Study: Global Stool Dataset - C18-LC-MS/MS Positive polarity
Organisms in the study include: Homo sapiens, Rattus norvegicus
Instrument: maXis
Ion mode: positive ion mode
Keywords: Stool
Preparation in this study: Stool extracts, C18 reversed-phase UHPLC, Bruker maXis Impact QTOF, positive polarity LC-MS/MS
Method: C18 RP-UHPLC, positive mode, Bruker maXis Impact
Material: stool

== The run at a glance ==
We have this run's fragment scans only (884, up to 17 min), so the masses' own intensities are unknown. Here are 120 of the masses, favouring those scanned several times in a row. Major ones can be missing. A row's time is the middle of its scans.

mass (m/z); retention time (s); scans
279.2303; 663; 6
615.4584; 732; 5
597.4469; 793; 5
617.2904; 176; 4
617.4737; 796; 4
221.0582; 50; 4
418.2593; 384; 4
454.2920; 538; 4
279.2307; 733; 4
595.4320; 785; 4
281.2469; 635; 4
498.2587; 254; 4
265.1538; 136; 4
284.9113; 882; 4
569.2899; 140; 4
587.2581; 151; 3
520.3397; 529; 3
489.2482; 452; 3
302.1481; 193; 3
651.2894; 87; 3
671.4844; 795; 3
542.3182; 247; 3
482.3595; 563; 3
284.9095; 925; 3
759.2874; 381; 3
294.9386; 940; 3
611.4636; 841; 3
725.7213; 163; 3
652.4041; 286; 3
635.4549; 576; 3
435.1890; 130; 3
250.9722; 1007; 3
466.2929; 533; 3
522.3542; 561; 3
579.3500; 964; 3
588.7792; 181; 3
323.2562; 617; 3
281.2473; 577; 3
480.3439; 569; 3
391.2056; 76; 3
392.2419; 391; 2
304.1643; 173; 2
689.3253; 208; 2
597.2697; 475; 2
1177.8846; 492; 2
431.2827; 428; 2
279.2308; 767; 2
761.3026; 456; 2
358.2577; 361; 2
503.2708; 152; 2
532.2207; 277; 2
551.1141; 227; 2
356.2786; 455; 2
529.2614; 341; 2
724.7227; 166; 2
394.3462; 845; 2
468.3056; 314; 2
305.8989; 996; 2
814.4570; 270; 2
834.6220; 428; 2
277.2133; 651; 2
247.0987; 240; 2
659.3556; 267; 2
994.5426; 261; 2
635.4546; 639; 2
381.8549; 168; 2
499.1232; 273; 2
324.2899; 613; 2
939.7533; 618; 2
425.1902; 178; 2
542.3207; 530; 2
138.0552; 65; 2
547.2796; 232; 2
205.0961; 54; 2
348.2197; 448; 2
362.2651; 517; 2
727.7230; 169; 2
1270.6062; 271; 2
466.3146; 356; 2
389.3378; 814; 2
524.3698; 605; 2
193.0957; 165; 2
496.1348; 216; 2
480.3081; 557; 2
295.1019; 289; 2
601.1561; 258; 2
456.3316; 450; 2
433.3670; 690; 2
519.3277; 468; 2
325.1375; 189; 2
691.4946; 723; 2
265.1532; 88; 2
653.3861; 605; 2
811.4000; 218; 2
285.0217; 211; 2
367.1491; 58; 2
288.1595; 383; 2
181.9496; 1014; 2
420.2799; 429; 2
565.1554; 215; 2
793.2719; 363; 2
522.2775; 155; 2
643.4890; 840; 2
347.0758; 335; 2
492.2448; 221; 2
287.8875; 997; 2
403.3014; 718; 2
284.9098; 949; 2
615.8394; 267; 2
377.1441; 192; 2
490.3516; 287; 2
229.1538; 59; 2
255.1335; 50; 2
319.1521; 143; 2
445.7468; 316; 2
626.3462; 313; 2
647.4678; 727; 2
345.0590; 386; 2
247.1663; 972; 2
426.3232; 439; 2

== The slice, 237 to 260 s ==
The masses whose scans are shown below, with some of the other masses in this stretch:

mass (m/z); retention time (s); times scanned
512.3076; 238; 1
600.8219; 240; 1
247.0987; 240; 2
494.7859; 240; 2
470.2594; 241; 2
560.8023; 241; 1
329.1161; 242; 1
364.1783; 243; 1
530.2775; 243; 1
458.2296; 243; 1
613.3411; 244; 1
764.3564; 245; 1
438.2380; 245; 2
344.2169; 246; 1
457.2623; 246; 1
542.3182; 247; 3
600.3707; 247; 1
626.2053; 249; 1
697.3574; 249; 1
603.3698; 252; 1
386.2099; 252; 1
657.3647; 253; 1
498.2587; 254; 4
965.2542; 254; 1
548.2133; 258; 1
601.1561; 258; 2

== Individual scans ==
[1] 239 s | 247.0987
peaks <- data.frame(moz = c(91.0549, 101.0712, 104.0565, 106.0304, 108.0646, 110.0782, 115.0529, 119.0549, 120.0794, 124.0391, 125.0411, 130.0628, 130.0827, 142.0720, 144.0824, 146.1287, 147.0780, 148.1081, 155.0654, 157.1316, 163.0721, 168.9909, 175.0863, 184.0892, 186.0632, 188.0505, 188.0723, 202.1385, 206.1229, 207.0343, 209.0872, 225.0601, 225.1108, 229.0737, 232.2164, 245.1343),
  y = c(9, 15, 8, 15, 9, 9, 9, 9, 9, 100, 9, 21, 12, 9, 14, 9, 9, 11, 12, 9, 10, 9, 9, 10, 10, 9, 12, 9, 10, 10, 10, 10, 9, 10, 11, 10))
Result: Fragments with one fitting formula: 108.0646 C3H10NO3+, 101.0712 C4H9N2O+. No formula scored well. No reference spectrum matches.

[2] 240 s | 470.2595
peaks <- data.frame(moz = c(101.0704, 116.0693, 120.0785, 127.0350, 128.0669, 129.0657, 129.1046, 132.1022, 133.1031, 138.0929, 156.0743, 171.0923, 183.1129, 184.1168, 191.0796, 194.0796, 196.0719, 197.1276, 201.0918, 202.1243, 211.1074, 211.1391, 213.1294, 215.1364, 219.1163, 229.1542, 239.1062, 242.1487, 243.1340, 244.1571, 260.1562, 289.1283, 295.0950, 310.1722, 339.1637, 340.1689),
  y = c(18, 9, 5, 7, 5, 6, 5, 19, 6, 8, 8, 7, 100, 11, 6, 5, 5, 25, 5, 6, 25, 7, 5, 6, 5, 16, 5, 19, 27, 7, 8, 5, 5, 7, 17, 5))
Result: Likely formula C21H35N5O7 ([M+H]+, ion C21H36N5O7+). (p = 0.82).
Peaks:
- 339.1637 = C15H23N4O5+ loss of C6H13NO2
- 289.1283 = C13H21O7+ loss of C8H15N5
- 244.1571 = C13H18N5+
- 243.1340 = C11H19N2O4+
- 242.1487 = C11H20N3O3+
- 239.1062 = C16H15O2+
- 229.1542 = C11H21N2O3+
- 219.1163 = C17H15+
- 211.1391 = C6H19N4O4+
- 211.1074 = C10H15N2O3+
- 201.0918 = C13H13O2+
- 197.1276 = C10H17N2O2+
- 196.0719 = C8H10N3O3+
- 194.0796 = C10H12NO3+
- 191.0796 = C10H11N2O2+
- 183.1129 = C9H15N2O2+
- 171.0923 = C11H11N2+
- 132.1022 = C6H14NO2+
- 129.0657 = C5H9N2O2+
- 116.0693 = C5H10NO2+
- 101.0704 = C4H9N2O+
Structure candidates for C21H35N5O7 [M+H]+, most likely first:
- CC(C)CC(NC(=O)C(CCC(N)=O)NC(=O)C(NC(=O)C1CCC(=O)N1)C(C)C)C(=O)O (in silico), p=0.08
- CCC(C)C(NC(=O)C(CCC(N)=O)NC(=O)C(NC(=O)C1CCC(=O)N1)C(C)C)C(=O)O (in silico), p=0.07
- none of these, p=0.85

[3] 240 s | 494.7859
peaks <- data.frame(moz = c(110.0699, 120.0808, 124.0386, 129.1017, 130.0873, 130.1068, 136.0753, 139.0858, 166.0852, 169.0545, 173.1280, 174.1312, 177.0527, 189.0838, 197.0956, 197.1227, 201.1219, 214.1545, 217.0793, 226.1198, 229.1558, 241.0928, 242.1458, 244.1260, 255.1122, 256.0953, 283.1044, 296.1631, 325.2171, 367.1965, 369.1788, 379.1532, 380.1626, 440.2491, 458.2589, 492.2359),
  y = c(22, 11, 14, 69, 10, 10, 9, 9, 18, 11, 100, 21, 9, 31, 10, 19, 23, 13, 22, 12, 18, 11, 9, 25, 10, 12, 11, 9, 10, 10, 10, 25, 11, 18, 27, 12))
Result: Fragments with one fitting formula: 130.0873 C6H12NO2+, 120.0808 C8H10N+. No formula scored well. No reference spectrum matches.

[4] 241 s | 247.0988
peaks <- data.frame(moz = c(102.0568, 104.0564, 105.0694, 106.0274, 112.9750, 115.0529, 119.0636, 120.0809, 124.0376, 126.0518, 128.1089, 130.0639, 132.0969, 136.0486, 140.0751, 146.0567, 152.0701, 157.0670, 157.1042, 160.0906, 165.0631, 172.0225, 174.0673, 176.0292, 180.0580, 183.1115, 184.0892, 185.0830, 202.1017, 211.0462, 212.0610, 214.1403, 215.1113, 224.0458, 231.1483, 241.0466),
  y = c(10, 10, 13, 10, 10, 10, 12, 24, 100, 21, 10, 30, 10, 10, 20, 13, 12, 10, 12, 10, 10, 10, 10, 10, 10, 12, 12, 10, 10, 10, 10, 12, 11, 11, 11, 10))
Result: Neutral losses: H2O + NH3 to 212.0610. Fragments with one fitting formula: 120.0809 C8H10N+. Possible markers: 120.0809 (phenylalanine immonium). No formula scored well. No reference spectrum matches.

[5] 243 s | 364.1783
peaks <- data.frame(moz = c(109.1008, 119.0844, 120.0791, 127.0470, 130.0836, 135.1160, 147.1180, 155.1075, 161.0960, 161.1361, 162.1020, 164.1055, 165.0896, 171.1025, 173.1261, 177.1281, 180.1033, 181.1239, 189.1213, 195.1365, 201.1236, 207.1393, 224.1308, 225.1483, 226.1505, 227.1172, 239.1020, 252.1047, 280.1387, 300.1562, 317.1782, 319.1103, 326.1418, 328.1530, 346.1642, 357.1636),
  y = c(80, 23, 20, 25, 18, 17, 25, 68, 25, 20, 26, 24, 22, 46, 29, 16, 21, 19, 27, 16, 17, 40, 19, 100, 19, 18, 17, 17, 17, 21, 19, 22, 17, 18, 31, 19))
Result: Neutral losses: H2O to 346.1642, C8H13NO5 to 161.0960. Fragments with one fitting formula: 155.1075 C9H15O2+. No formula scored well. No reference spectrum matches.

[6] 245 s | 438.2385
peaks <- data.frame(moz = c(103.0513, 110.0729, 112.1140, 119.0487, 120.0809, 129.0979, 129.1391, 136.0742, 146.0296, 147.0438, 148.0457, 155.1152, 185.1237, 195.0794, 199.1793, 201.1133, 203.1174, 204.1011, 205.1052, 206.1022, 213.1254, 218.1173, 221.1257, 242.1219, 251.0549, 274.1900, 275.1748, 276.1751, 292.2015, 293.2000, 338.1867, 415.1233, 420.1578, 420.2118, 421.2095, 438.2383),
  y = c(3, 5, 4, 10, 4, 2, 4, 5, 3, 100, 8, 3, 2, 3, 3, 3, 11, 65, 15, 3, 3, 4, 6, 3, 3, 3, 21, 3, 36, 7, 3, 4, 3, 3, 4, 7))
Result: [M+H]+ of C25H31N3O4. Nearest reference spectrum Dicoumaroyl Spermidine, c1(O)ccc(C=CC(=O)NCCCCNCCCNC(=O)C=Cc2ccc(O)cc2)cc1; the fit is partial, so an isomer is as likely.
Peaks:
- 438.2383 = C25H32N3O4+ precursor
- 421.2095 = C25H29N2O4+ loss of NH3
- 293.2000 = C20H25N2+ loss of C5H7NO4
- 276.1751 = C20H22N+ loss of C5H10N2O4
- 275.1748 = C16H23N2O2+ loss of C9H9NO2
- 274.1900 = C16H24N3O+ loss of C9H8O3
- 221.1257 = C12H17N2O2+
- 204.1011 = C12H14NO2+
- 203.1174 = C12H15N2O+
- 147.0438 = C9H7O2+
- 129.1391 = C7H17N2+
- 119.0487 = C8H7O+

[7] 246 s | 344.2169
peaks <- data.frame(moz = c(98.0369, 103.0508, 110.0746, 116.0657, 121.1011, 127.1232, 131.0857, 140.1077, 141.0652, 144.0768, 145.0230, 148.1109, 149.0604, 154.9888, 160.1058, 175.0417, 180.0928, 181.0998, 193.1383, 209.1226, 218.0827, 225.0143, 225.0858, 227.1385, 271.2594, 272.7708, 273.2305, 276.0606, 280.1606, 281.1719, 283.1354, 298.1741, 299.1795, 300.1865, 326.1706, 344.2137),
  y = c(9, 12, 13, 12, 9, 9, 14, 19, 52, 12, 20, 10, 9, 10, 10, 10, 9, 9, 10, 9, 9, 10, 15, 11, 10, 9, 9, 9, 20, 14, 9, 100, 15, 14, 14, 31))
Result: Neutral losses: C2H6O to 298.1741. Fragments with one fitting formula: 160.1058 C6H14N3O2+, 127.1232 C7H15N2+, 121.1011 C9H13+. No formula scored well. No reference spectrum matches.

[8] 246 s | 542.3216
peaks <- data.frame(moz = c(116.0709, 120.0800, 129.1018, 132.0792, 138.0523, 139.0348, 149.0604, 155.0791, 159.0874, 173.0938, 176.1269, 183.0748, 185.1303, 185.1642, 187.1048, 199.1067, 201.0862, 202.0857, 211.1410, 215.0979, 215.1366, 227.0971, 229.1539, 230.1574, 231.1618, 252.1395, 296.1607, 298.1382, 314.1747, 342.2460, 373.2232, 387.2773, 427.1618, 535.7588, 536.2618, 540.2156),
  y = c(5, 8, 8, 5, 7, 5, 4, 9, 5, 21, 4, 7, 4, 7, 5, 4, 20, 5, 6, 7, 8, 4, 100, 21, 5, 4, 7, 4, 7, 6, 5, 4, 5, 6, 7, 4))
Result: Likely formula C25H43N5O8 ([M+H]+, ion C25H44N5O8+). (p = 0.92). Likely class: Polypeptides. A better scan would help confirm this.
Peaks:
- 387.2773 = C22H35N4O2+ loss of C3H9NO6
- 342.2460 = C16H32N5O3+
- 298.1382 = C13H20N3O5+
- 252.1395 = C17H18NO+
- 229.1539 = C11H21N2O3+
- 227.0971 = C5H15N4O6+
- 215.0979 = C4H15N4O6+
- 202.0857 = C12H12NO2+
- 201.0862 = C8H13N2O4+
- 199.1067 = C9H15N2O3+
- 185.1642 = C10H21N2O+
- 185.1303 = C14H17+
- 183.0748 = C8H11N2O3+
- 176.1269 = C8H18NO3+
- 159.0874 = C5H11N4O2+
- 149.0604 = C9H9O2+
- 139.0348 = C2H7N2O5+
- 132.0792 = C9H10N+
- 129.1018 = C6H13N2O+
- 120.0800 = C8H10N+
- 116.0709 = C5H10NO2+

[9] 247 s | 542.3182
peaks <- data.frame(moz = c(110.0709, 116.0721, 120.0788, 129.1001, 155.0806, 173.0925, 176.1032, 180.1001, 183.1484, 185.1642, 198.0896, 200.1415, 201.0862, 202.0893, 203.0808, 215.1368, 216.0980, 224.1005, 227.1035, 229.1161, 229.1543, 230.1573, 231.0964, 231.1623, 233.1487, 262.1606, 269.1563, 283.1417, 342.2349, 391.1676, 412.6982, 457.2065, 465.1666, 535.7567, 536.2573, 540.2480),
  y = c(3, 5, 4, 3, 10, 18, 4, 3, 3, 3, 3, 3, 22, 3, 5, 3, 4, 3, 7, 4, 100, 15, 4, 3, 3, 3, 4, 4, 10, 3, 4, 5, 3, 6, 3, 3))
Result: Likely formula C25H43N5O8 ([M+H]+, ion C25H44N5O8+). (p = 0.91). Likely class: Polypeptides.
Peaks:
- 231.0964 = C9H15N2O5+
- 229.1543 = C11H21N2O3+
- 203.0808 = C11H11N2O2+
- 201.0862 = C8H13N2O4+
- 176.1032 = C6H14N3O3+
- 173.0925 = C7H13N2O3+
- 155.0806 = C7H11N2O2+

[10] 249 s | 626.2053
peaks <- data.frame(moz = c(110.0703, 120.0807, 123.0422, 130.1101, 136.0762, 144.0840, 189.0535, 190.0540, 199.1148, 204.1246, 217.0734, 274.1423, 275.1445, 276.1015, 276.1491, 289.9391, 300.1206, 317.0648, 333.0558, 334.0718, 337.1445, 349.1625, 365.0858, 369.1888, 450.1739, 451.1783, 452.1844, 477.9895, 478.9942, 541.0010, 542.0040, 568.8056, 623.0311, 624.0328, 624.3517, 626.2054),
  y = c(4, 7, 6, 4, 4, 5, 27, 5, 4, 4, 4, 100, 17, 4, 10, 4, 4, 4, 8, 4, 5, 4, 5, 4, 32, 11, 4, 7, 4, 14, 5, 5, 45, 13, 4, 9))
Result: Likely formula C28H35NO15 ([M+H]+, ion C28H36NO15+). (p = 0.86).
Peaks:
- 626.2054 = C28H36NO15+ precursor
- 450.1739 = C22H28NO9+ loss of C6H8O6
- 365.0858 = C17H17O9+
- 349.1625 = C19H25O6+
- 300.1206 = C17H18NO4+
- 274.1423 = C16H20NO3+
- 204.1246 = C9H18NO4+
- 189.0535 = C11H9O3+
- 136.0762 = C8H10NO+
- 123.0422 = C7H7O2+
- 120.0807 = C8H10N+

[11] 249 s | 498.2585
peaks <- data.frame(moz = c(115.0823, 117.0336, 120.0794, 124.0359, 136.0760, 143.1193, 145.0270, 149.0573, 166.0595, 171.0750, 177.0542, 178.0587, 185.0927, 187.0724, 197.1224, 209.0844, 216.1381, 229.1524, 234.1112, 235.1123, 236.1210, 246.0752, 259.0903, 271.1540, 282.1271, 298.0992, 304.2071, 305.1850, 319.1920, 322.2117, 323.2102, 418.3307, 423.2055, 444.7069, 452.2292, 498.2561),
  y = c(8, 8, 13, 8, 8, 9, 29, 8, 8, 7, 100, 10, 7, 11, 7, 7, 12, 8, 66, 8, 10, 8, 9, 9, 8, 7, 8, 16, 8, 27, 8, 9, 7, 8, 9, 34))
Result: Tentatively Di-feruloyl-spermidine, COc1cc(C=CC(=O)NCCCCNCCCNC(=O)C=Cc2ccc(O)c(OC)c2)ccc1O (C27H35N3O6, [M+H]+). (p = 0.55).
Peaks:
- 498.2561 = C27H36N3O6+ precursor
- 323.2102 = C21H27N2O+ loss of C6H9NO5
- 305.1850 = C17H25N2O3+ loss of C10H11NO3
- 304.2071 = C22H26N+ loss of C5H10N2O6
- 298.0992 = C12H16N3O6+
- 271.1540 = C14H23O5+
- 259.0903 = C10H15N2O6+
- 246.0752 = C13H12NO4+
- 236.1210 = C8H18N3O5+
- 234.1112 = C13H16NO3+
- 229.1524 = C11H21N2O3+
- 216.1381 = C14H18NO+
- 187.0724 = C7H11N2O4+
- 185.0927 = C8H13N2O3+
- 177.0542 = C10H9O3+
- 171.0750 = C7H11N2O3+
- 166.0595 = C7H8N3O2+
- 145.0270 = C9H5O2+
- 136.0760 = C8H10NO+
- 120.0794 = C8H10N+
- 117.0336 = C8H5O+
Structure candidates for C27H35N3O6 [M+H]+, most likely first:
- Di-feruloyl-spermidine, COc1cc(C=CC(=O)NCCCCNCCCNC(=O)C=Cc2ccc(O)c(OC)c2)ccc1O, p=0.55
- COc1cc(C=CC(=O)NCCCN(CCCCN)C(=O)C=Cc2ccc(O)c(OC)c2)ccc1O, p=0.17
- COc1cc(C=CC(=O)NCCCCN(CCCN)C(=O)C=Cc2ccc(O)c(OC)c2)ccc1O, p=0.07
- COc1cc(C=CC(=O)N(CCCCNCCCN)C(=O)C=Cc2ccc(O)c(OC)c2)ccc1O, p=0.05
- none of these, p=0.16

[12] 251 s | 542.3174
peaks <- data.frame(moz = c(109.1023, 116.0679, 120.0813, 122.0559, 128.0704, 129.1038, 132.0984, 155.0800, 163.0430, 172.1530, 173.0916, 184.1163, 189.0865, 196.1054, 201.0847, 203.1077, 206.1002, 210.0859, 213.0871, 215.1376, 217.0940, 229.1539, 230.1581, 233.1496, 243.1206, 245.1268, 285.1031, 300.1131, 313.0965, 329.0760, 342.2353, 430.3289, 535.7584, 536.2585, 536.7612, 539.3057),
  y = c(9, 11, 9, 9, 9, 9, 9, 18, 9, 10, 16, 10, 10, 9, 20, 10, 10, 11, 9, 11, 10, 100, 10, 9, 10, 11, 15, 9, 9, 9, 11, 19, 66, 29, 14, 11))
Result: Likely formula C25H43N5O8 ([M+H]+, ion C25H44N5O8+). (p = 0.92). Likely class: Polypeptides. A better scan would help confirm this.
Peaks:
- 430.3289 = C22H44N3O5+ loss of C3N2O3
- 300.1131 = C7H18N5O8+
- 245.1268 = C14H17N2O2+
- 233.1496 = C10H21N2O4+
- 229.1539 = C11H21N2O3+
- 215.1376 = C10H19N2O3+
- 213.0871 = C9H13N2O4+
- 210.0859 = C9H12N3O3+
- 203.1077 = C13H15O2+
- 189.0865 = C7H13N2O4+
- 173.0916 = C7H13N2O3+
- 155.0800 = C7H11N2O2+
- 128.0704 = C6H10NO2+
- 120.0813 = C8H10N+
- 109.1023 = C8H13+

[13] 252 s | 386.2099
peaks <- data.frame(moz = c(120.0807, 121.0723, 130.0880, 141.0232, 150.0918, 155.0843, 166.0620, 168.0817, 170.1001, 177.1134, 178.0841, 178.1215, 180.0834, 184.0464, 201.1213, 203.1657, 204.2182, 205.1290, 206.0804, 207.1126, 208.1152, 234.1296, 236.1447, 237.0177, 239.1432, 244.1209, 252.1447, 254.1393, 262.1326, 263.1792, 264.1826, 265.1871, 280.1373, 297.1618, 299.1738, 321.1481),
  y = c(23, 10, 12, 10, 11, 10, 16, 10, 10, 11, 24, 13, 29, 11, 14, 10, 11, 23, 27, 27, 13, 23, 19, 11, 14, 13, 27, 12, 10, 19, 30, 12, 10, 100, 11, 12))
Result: Candidate ion formulas, none certain: C18H32N3O4S+, score 0.10. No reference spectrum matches.

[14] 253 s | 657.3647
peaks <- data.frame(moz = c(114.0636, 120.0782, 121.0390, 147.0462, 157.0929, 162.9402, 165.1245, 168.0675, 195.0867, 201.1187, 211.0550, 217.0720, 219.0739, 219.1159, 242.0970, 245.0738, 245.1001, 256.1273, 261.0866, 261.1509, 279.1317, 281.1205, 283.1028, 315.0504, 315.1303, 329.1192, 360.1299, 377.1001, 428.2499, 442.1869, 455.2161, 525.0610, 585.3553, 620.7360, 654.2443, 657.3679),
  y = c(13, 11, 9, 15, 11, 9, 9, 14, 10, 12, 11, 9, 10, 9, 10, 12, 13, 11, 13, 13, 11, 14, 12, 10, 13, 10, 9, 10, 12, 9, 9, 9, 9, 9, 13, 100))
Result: The ion is C28H58NaO15+. This ion alone may not settle the call.

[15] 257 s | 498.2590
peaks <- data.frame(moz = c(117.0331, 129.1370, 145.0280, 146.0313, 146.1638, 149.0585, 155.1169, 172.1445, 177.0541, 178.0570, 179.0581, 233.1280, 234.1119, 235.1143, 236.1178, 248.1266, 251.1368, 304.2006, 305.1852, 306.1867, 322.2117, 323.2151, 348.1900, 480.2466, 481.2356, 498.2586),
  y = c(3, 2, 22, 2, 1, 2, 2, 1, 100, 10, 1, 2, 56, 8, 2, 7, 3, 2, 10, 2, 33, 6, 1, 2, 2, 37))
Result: Level 2: Di-feruloyl-spermidine | C27H35N3O6 | [M+H]+ | C(=Cc1ccc(O)c(OC)c1)C(=O)NCCCCNCCCNC(=O)C=Cc1ccc(O)c(OC)c1.
Peaks:
- 498.2586 = C27H36N3O6+ precursor
- 305.1852 = C17H25N2O3+ loss of C10H11NO3
- 234.1119 = C13H16NO3+ from *CCCNC(=O)C=Cc1ccc(O)c(OC)c1
- 177.0541 = C10H9O3+ feruloyl acylium
- 146.1638 = C7H20N3+
- 145.0280 = C9H5O2+

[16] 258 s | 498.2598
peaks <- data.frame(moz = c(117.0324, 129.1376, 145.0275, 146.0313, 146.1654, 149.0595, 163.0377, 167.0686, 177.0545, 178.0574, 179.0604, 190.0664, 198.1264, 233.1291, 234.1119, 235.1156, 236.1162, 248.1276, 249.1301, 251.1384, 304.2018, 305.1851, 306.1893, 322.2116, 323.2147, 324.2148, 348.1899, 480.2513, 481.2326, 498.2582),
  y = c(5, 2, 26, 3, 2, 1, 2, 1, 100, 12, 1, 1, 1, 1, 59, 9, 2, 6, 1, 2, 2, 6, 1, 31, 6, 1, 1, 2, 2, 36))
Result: Neutral formula C27H35N3O6 ([M+H]+); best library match Di-feruloyl-spermidine, SMILES O(C)c1cc(C=CC(=O)NCCCCNCCCNC(=O)C=Cc2ccc(O)c(OC)c2)ccc1O.
Peaks:
- 498.2582 = C27H36N3O6+ precursor
- 322.2116 = C17H28N3O3+ loss of C10H8O3
- 305.1851 = C17H25N2O3+ loss of C10H11NO3
- 234.1119 = C13H16NO3+ from *CCCNC(=O)C=Cc1ccc(O)c(OC)c1
- 177.0545 = C10H9O3+ feruloyl acylium
- 146.1654 = C7H20N3+
- 145.0275 = C9H5O2+

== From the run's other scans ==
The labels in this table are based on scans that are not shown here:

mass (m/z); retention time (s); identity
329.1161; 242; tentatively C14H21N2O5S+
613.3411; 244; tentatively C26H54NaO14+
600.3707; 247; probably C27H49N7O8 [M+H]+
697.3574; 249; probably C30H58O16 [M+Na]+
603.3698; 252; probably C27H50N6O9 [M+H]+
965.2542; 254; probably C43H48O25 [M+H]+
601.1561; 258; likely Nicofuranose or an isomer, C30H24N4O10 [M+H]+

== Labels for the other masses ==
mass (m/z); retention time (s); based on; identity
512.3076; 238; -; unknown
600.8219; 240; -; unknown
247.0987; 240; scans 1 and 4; unknown
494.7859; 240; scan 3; unknown
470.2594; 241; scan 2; probably C21H35N5O7 [M+H]+
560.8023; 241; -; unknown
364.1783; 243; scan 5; unknown
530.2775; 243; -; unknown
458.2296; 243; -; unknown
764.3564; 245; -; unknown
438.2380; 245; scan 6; tentatively Dicoumaroyl Spermidine or an isomer, C25H31N3O4 [M+H]+
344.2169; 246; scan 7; unknown
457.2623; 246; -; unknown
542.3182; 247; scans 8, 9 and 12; probably C25H43N5O8 [M+H]+
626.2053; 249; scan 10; probably C28H35NO15 [M+H]+
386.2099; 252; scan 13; unknown
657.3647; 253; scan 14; probably C28H58NaO15+
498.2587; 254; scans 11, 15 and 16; putatively Di-feruloyl-spermidine, C27H35N3O6 [M+H]+
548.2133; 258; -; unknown